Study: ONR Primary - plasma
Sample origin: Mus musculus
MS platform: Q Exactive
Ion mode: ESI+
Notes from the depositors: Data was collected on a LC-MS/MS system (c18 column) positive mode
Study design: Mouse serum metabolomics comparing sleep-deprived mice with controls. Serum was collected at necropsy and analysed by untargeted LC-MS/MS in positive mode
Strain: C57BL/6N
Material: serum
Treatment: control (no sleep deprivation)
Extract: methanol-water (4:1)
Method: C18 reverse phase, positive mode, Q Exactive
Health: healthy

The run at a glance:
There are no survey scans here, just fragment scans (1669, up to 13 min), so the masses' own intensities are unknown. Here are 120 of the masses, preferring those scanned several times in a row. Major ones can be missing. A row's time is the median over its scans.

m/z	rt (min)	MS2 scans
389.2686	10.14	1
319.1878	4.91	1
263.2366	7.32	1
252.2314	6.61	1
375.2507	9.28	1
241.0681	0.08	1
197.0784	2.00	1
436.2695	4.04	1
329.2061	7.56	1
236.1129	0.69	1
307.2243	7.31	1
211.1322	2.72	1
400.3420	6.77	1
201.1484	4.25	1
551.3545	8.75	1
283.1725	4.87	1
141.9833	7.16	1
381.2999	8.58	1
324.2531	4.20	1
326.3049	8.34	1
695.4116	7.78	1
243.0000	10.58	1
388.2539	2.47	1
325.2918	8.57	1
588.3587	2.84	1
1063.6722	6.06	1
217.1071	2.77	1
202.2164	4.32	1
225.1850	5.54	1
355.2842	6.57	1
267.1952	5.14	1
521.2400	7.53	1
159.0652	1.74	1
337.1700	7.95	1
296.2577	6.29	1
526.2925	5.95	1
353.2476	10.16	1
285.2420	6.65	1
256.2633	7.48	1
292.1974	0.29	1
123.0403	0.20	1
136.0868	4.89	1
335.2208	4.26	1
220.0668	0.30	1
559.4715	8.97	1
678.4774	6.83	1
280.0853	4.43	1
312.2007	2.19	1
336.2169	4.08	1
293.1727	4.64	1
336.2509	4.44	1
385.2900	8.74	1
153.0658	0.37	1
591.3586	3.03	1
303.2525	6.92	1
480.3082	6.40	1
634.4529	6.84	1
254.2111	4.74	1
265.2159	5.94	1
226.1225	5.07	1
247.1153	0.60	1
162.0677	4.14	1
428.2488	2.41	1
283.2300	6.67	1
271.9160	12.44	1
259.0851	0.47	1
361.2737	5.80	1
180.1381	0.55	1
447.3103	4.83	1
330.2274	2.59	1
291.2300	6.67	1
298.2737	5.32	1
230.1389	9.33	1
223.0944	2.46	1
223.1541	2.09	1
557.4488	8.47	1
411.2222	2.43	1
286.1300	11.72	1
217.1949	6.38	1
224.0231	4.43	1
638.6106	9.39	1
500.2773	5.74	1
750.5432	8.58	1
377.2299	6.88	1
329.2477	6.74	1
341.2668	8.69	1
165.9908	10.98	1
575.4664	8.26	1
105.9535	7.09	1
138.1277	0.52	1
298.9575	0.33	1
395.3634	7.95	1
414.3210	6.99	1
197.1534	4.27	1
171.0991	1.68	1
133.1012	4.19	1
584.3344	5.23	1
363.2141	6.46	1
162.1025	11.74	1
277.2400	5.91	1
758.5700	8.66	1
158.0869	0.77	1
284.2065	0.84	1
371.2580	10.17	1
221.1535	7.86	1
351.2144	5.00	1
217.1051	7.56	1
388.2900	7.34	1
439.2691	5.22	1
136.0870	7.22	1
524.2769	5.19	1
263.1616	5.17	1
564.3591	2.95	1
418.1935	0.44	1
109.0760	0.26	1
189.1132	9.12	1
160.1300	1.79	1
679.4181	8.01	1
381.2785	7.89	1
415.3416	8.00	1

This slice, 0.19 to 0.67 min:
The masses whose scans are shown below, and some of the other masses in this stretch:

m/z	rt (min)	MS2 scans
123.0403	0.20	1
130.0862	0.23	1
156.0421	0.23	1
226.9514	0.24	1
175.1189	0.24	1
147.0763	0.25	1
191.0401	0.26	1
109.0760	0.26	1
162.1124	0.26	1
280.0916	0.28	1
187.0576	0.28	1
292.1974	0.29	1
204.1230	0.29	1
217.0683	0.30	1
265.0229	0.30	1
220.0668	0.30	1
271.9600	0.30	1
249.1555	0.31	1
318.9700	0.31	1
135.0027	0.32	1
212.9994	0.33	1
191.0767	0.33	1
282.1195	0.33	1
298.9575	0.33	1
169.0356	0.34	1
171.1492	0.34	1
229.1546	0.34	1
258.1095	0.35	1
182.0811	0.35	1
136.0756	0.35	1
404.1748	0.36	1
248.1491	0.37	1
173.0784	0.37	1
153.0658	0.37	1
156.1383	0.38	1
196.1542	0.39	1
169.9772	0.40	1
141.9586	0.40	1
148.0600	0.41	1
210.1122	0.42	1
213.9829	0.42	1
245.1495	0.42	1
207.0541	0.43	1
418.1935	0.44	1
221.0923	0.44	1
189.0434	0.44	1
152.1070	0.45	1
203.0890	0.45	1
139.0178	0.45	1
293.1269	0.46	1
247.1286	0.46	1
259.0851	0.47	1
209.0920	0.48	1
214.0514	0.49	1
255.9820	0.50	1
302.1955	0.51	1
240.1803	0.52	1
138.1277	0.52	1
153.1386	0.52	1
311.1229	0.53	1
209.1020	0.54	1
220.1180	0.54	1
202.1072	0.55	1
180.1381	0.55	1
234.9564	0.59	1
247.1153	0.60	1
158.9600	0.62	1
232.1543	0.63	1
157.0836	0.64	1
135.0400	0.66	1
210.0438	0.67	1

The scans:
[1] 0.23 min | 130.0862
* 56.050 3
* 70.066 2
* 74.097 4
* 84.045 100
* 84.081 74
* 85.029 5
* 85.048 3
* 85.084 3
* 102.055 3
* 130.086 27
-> The ion is C6H12NO2+. Likely class: Carboxylic acids and derivatives.
Peak assignments:
- 130.086 C6H12NO2+ (precursor)
- 85.029 C4H5O2+ (loss of C2H7N)
- 84.081 C5H10N+ (loss of CH2O2)
- 84.045 C4H6NO+ (loss of C2H6O)
- 74.097 C4H12N+ (loss of C2O2)

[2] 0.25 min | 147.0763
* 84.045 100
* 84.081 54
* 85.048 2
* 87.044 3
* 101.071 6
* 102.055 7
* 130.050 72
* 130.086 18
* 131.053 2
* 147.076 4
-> Neutral formula C5H10N2O3 ([M+H]+); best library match Glutamine, SMILES NC(=O)CCC(N)C(=O)O. Compound class: Organic acids and derivatives > Carboxylic acids and derivatives.
Peak assignments:
- 147.076 C5H11N2O3+ (precursor)
- 130.050 C5H8NO3+ (loss of NH3)
- 102.055 C4H8NO2+ (loss of CH3NO)
- 101.071 C4H9N2O+ (loss of CH2O2)
- 84.045 C4H6NO+ (loss of CH5NO2)

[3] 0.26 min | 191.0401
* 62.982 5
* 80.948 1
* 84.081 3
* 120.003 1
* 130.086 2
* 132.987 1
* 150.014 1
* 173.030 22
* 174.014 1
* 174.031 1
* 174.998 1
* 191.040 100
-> Comes out with scan 2, and the two masses fit one molecule, C5H10N2O3, as [M+H]+ there and [M+2Na-H]+ here. Without that clue: Neutral losses: H2O to 173.030.

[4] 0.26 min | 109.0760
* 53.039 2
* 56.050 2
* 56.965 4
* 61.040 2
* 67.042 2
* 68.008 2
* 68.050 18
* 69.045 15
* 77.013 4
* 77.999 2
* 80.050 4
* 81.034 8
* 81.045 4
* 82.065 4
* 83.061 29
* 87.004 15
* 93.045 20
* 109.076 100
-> The ion is C6H9N2+.
Peak assignments:
- 109.076 C6H9N2+ (precursor)
- 93.045 C5H5N2+ (loss of CH4)
- 83.061 C4H7N2+ (loss of C2H2)
- 82.065 C5H8N+ (loss of HCN)
- 81.045 C4H5N2+ (loss of C2H4)
- 80.050 C5H6N+ (loss of CH3N)
- 69.045 C3H5N2+ (loss of C3H4)
- 68.050 C4H6N+ (loss of C2H3N)
- 56.050 C3H6N+ (loss of C3H3N)
- 53.039 C4H5+ (loss of C2H4N2)

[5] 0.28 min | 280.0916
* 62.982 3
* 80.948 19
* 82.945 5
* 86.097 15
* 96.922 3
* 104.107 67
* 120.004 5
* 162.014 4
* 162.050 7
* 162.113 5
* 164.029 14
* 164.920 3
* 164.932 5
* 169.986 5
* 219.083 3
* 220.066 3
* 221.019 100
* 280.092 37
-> [M+Na]+ of C8H20NO6P, probably Glycero-3-phosphocholine, C[N+](C)(C)CCOP(=O)([O-])OCC(O)CO. Likely class: Glycerophospholipids. A better scan would help confirm this.
Candidates for C8H20NO6P [M+Na]+, with the chance of each:
- 0.80 Glycero-3-phosphocholine, C[N+](C)(C)CCOP(=O)([O-])OCC(O)CO
- 0.03 beta-glycerylphosphocholine, C[N+](C)(C)CCOP(=O)([O-])OC(CO)CO
- 0.17 not listed
Peak assignments:
- 280.092 C8H20NNaO6P+ (precursor)
- 221.019 C5H11NaO6P+ (*CCOP(=O)([O-])OCC(O)CO)
- 162.113 C7H16NO3+
- 104.107 C5H14NO+ choline
- 86.097 C5H12N+

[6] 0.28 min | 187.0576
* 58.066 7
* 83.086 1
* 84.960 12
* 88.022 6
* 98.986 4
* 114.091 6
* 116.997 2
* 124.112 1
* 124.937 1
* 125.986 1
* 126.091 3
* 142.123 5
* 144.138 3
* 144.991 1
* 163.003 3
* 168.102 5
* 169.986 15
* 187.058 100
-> Not annotated.

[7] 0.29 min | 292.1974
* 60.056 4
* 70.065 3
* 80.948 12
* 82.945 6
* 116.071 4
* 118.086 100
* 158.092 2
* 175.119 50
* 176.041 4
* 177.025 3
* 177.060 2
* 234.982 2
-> No confident match or formula.

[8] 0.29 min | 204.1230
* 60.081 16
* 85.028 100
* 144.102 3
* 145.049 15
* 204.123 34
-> The ion is C9H18NO4+. Likely class: Carboxylic acids and derivatives.
Peak assignments:
- 204.123 C9H18NO4+ (precursor)
- 145.049 C6H9O4+ (loss of C3H9N)
- 85.028 C4H5O2+
- 60.081 C3H10N+

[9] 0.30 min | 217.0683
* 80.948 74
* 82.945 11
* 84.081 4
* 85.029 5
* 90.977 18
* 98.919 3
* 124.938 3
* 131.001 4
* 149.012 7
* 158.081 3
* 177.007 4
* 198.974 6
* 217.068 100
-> Reads as inorganic or metal-containing ion. A better scan would help confirm this.

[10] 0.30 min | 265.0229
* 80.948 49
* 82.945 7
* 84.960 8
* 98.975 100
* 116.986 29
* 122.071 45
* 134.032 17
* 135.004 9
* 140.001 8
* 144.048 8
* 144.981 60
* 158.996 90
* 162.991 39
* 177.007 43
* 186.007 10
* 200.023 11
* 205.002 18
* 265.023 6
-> Probably not a sample metabolite as such: calcium adduct ion, CaC7H13O8+.

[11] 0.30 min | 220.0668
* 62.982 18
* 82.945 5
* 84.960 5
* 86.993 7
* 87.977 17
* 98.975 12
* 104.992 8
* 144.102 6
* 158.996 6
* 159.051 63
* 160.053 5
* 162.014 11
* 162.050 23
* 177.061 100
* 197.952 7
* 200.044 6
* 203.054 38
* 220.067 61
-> Neutral losses: HNCO to 177.061.

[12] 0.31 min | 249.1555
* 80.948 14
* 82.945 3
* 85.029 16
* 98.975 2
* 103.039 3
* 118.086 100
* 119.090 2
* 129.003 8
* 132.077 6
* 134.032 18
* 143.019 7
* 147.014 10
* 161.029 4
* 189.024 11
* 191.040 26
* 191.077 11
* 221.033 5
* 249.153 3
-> Ion formula probably C9H21N4O4+. Another ion of the same compound would help confirm this.
Peak assignments:
- 191.077 C5H11N4O4+ (loss of C4H10)
- 132.077 C4H10N3O2+
- 118.086 C5H12NO2+
- 85.029 C4H5O2+

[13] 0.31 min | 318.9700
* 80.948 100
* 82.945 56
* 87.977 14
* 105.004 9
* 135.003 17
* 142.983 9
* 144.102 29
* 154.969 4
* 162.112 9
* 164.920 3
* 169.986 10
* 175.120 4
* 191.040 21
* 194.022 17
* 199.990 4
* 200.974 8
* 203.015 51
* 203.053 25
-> Unknown.

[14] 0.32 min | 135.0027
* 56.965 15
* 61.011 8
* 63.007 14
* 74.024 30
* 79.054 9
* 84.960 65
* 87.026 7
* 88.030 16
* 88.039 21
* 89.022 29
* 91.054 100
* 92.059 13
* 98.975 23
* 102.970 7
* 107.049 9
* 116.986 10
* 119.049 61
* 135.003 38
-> No annotation.

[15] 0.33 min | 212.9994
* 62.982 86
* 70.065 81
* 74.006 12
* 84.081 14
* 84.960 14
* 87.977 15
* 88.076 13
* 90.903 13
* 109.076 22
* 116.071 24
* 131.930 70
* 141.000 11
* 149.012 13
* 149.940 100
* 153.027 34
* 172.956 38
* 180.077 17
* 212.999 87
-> Unassigned.

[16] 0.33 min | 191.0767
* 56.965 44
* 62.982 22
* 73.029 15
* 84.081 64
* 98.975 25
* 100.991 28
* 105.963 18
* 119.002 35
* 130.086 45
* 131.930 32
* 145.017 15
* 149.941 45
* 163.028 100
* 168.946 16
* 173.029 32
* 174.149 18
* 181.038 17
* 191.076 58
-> Small ions: 130.086 C6H12NO2+.

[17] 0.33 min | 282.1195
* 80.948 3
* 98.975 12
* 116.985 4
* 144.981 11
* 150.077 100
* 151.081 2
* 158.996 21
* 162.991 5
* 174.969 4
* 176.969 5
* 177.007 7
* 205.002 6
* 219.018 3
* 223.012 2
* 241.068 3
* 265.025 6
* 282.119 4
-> The ion is C11H16N5O4+. Likely class: Purine nucleosides.
Peak assignments:
- 282.119 C11H16N5O4+ (precursor)
- 150.077 C6H8N5+

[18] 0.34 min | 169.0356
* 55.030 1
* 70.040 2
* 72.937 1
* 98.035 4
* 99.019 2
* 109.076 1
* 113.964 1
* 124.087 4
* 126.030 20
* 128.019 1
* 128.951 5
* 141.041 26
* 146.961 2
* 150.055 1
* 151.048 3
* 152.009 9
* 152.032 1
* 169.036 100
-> [M+H]+ of C5H4N4O3, probably Uric acid, O=c1[nH]c(=O)c2[nH]c(O)nc2[nH]1. Likely class: Imidazopyrimidines.
Candidates for C5H4N4O3 [M+H]+, with the chance of each:
- 0.86 Uric acid, O=c1[nH]c(=O)c2[nH]c(O)nc2[nH]1
- 0.04 2,4-dihydro-1H-pyrazolo[4,3-d]pyrimidine-3,5,7-trione, O=c1[nH]c(=O)c2[nH][nH]c(=O)c2[nH]1
- 0.10 not listed
Peak assignments:
- 169.036 C5H5N4O3+ (precursor)
- 141.041 C4H5N4O2+ (loss of CO)
- 126.030 C4H4N3O2+ (loss of HNCO)
- 99.019 C3H3N2O2+ (loss of C2H2N2O)
- 98.035 C3H4N3O+ (loss of C2HNO2)
- 55.030 C2H3N2+

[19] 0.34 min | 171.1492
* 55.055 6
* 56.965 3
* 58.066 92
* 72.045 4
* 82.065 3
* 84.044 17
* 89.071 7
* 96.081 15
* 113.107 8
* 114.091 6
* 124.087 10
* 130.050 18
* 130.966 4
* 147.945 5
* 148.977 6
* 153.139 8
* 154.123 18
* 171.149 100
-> Likely formula C9H18N2O ([M+H]+, ion C9H19N2O+).
Candidates for C9H18N2O [M+H]+, with the chance of each:
- 0.10 CC1(C)CC(=NO)CC(C)(C)N1
- 0.90 not listed
Peak assignments:
- 171.149 C9H19N2O+ (precursor)
- 154.123 C9H16NO+ (loss of NH3)
- 153.139 C9H17N2+ (loss of H2O)
- 114.091 C6H12NO+ (loss of C3H7N)
- 113.107 C6H13N2+ (loss of C3H6O)
- 96.081 C6H10N+ (loss of C3H9NO)
- 89.071 C3H9N2O+ (loss of C6H10)
- 84.044 C4H6NO+ (loss of C5H13N)
- 72.045 C3H6NO+ (loss of C6H13N)
- 58.066 C3H8N+
- 55.055 C4H7+

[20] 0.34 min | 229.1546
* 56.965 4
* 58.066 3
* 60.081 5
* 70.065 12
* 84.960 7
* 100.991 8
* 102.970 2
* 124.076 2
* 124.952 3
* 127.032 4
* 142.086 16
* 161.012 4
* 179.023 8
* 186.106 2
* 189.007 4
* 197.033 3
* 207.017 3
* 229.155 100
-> Ion formula probably C11H21N2O3+.

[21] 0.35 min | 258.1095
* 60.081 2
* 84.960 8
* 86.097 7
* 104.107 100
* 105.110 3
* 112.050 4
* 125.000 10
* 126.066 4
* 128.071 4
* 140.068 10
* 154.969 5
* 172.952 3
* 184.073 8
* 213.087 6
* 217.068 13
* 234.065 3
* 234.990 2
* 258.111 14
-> Comes out with scan 5, and the two masses fit one molecule, C8H20NO6P, as [M+Na]+ there and [M+H]+ here. The ion is then C8H21NO6P+.
Peak assignments:
- 258.111 C8H21NO6P+ (precursor)
- 184.073 C5H15NO4P+ (loss of C3H6O2)
- 128.071 C6H10NO2+
- 125.000 C2H6O4P+
- 104.107 C5H14NO+
- 86.097 C5H12N+

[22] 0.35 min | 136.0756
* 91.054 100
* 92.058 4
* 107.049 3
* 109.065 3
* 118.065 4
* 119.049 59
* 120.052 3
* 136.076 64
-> The ion is C8H10NO+. Possibly formed in the source.
Peak assignments:
- 136.076 C8H10NO+ (precursor)
- 119.049 C8H7O+ (loss of NH3)
- 118.065 C8H8N+ (loss of H2O)
- 91.054 C7H7+ (loss of CH3NO)

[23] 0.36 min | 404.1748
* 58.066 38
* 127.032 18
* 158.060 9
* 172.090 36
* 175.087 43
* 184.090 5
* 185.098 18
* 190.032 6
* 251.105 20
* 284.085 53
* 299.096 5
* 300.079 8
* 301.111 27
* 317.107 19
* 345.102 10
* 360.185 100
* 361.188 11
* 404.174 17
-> Neutral losses: CO2 to 360.185, C3H9N to 345.102. Small ions: 58.066 C3H8N+.

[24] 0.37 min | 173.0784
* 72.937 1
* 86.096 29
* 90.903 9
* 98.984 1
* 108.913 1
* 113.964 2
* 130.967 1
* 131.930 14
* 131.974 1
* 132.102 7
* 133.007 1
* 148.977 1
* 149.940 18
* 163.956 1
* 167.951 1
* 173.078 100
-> Unknown.

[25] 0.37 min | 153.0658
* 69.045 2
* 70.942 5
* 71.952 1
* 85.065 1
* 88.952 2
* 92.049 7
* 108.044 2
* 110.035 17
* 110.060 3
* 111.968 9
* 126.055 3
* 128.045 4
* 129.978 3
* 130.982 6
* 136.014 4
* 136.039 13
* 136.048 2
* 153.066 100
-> Likely formula C7H8N2O2 ([M+H]+, ion C7H9N2O2+).

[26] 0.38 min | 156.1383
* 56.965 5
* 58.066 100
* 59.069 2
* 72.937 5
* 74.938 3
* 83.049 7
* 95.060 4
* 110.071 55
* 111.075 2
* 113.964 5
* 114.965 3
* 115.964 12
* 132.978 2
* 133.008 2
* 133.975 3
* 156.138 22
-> [M+H]+ of C9H17NO, probably Triacetonamine, CC1(C)CC(=O)CC(C)(C)N1.
Candidates for C9H17NO [M+H]+, with the chance of each:
- 0.77 Triacetonamine, CC1(C)CC(=O)CC(C)(C)N1
- 0.23 not listed
Peak assignments:
- 156.138 C9H18NO+ (precursor)
- 83.049 C5H7O+ (loss of C4H11N)
- 58.066 C3H8N+ (loss of C6H10O)

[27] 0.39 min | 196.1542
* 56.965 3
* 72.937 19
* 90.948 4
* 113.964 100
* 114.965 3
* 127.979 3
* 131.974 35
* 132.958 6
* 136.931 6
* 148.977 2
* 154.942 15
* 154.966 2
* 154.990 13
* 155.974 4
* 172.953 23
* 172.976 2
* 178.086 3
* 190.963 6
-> Reads as inorganic or metal-containing ion.

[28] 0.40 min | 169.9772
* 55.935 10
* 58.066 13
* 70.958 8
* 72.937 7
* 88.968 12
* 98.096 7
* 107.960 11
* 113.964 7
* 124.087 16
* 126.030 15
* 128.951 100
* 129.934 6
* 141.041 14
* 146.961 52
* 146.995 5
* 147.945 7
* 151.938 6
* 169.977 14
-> Probably not a sample metabolite as such: iron adduct ion, FeC4H6N2O2+.

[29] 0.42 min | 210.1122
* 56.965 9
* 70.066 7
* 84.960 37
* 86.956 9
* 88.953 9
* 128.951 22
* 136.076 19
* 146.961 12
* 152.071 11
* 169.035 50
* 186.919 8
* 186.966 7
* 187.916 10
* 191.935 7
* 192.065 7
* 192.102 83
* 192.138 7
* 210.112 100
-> The ion is C11H16NO3+.

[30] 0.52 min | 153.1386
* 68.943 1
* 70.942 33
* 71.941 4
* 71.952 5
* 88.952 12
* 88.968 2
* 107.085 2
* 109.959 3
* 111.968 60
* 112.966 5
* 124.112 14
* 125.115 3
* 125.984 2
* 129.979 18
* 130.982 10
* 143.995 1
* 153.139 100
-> Ion formula probably C9H17N2+. Another ion of the same compound would help confirm this. Some main peaks are unassigned, so the spectrum may be mixed.

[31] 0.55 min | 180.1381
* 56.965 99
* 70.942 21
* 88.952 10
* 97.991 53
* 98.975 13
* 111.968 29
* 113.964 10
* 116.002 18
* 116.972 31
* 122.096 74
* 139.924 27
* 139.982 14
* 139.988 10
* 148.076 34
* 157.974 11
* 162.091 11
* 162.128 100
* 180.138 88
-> Ion formula probably C11H18NO+. Some main peaks are unassigned, so the spectrum may be mixed.

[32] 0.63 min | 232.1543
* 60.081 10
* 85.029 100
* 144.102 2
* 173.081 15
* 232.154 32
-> CAR 4:0, C11H22NO4, [M]+ (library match). (acylcarnitine).
Peak assignments:
- 232.154 C11H22NO4+ (precursor)
- 173.081 C8H13O4+ (loss of C3H9N)
- 144.102 C7H14NO2+ (loss of C4H8O2)
- 85.029 C4H5O2+
- 60.081 C3H10N+

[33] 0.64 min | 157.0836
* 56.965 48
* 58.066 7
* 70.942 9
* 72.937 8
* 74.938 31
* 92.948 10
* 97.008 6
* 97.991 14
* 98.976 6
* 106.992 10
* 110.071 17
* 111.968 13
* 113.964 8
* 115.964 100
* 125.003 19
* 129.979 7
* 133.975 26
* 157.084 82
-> Ion formula probably C6H14NaO3+. Another ion of the same compound would help confirm this. Some main peaks are unassigned, so the spectrum may be mixed.

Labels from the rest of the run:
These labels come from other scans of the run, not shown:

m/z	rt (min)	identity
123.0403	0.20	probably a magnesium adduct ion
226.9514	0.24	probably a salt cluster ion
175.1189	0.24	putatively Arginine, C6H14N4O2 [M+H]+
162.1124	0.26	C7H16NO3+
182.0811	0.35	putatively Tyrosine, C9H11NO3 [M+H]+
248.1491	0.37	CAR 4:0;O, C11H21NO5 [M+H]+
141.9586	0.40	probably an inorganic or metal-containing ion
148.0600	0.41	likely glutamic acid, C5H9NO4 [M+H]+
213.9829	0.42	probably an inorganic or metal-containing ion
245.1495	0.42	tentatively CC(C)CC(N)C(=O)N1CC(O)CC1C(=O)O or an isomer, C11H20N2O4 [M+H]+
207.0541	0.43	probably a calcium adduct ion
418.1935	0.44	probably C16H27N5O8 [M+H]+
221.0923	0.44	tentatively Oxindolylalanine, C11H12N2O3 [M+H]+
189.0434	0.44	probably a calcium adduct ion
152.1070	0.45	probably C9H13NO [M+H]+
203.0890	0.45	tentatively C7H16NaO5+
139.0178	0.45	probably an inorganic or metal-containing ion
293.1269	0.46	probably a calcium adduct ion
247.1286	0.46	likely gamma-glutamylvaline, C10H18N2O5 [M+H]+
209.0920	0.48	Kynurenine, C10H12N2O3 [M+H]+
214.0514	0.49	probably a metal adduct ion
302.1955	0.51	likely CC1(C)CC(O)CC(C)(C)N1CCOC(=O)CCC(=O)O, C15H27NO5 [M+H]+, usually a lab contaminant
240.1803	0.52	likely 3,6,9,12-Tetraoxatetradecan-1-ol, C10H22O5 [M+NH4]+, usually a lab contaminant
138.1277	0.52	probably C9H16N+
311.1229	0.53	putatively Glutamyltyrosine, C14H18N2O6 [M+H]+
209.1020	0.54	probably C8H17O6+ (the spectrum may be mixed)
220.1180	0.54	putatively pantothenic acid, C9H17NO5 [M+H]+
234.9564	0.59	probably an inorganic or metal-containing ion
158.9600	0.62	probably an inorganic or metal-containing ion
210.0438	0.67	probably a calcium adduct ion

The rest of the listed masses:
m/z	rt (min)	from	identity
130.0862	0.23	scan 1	C6H12NO2+
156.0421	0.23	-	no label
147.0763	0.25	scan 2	putatively Glutamine, C5H10N2O3 [M+H]+
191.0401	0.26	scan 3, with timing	probably [M+2Na-H]+ of the molecule that gives 147.0763 (putatively Glutamine)
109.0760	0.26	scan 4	C6H9N2+
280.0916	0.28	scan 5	likely Glycero-3-phosphocholine, C8H20NO6P [M+Na]+
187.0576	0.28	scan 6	no label
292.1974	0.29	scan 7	no label
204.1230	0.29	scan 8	C9H18NO4+
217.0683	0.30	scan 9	probably an inorganic or metal-containing ion
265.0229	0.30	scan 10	probably a calcium adduct ion
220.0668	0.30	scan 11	no label
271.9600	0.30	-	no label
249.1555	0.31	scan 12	tentatively C9H21N4O4+
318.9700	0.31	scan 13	no label
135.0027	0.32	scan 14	no label
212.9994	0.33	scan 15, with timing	probably [M+2Na-H]+ of the molecule that gives 169.0356 (likely Uric acid)
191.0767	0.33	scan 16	no label
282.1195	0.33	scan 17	C11H16N5O4+
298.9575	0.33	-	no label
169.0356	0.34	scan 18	likely Uric acid, C5H4N4O3 [M+H]+
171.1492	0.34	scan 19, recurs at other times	probably C9H18N2O [M+H]+ (perhaps background, or a peak's tail)
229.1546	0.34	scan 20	tentatively C11H21N2O3+
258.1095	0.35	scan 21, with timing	probably [M+H]+ of the molecule that gives 280.0916 (likely Glycero-3-phosphocholine)
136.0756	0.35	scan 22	C8H10NO+
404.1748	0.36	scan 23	no label
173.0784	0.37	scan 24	no label
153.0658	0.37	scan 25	probably C7H8N2O2 [M+H]+
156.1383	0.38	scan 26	likely Triacetonamine, C9H17NO [M+H]+, usually a lab contaminant
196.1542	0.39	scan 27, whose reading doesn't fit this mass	no label
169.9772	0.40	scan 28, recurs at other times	probably an iron adduct ion (perhaps background, or a peak's tail)
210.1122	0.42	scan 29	probably C11H16NO3+
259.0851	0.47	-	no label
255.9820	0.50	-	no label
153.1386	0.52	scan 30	tentatively C9H17N2+ (the spectrum may be mixed)
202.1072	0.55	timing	probably [M+H-H2O]+ of the molecule that gives 220.1180 (putatively pantothenic acid)
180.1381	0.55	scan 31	tentatively C11H18NO+ (the spectrum may be mixed)
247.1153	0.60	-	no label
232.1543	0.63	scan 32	putatively CAR 4:0, C11H22NO4 [M]+
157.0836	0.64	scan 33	tentatively C6H14NaO3+ (the spectrum may be mixed)
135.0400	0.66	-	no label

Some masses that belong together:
- At 0.25 min, 2 masses probably come from one molecule, putatively Glutamine (C5H10N2O3): 147.0763 [M+H]+ and 191.0401 [M+2Na-H]+.
- At 0.28 min, 2 masses probably come from one molecule, likely Glycero-3-phosphocholine (C8H20NO6P): 280.0916 [M+Na]+ and 258.1095 [M+H]+.
- At 0.34 min, 2 masses probably come from one molecule, likely Uric acid (C5H4N4O3): 169.0356 [M+H]+ and 212.9994 [M+2Na-H]+.
- At 0.54 min, 2 masses probably come from one molecule, putatively pantothenic acid (C9H17NO5): 220.1180 [M+H]+ and 202.1072 [M+H-H2O]+.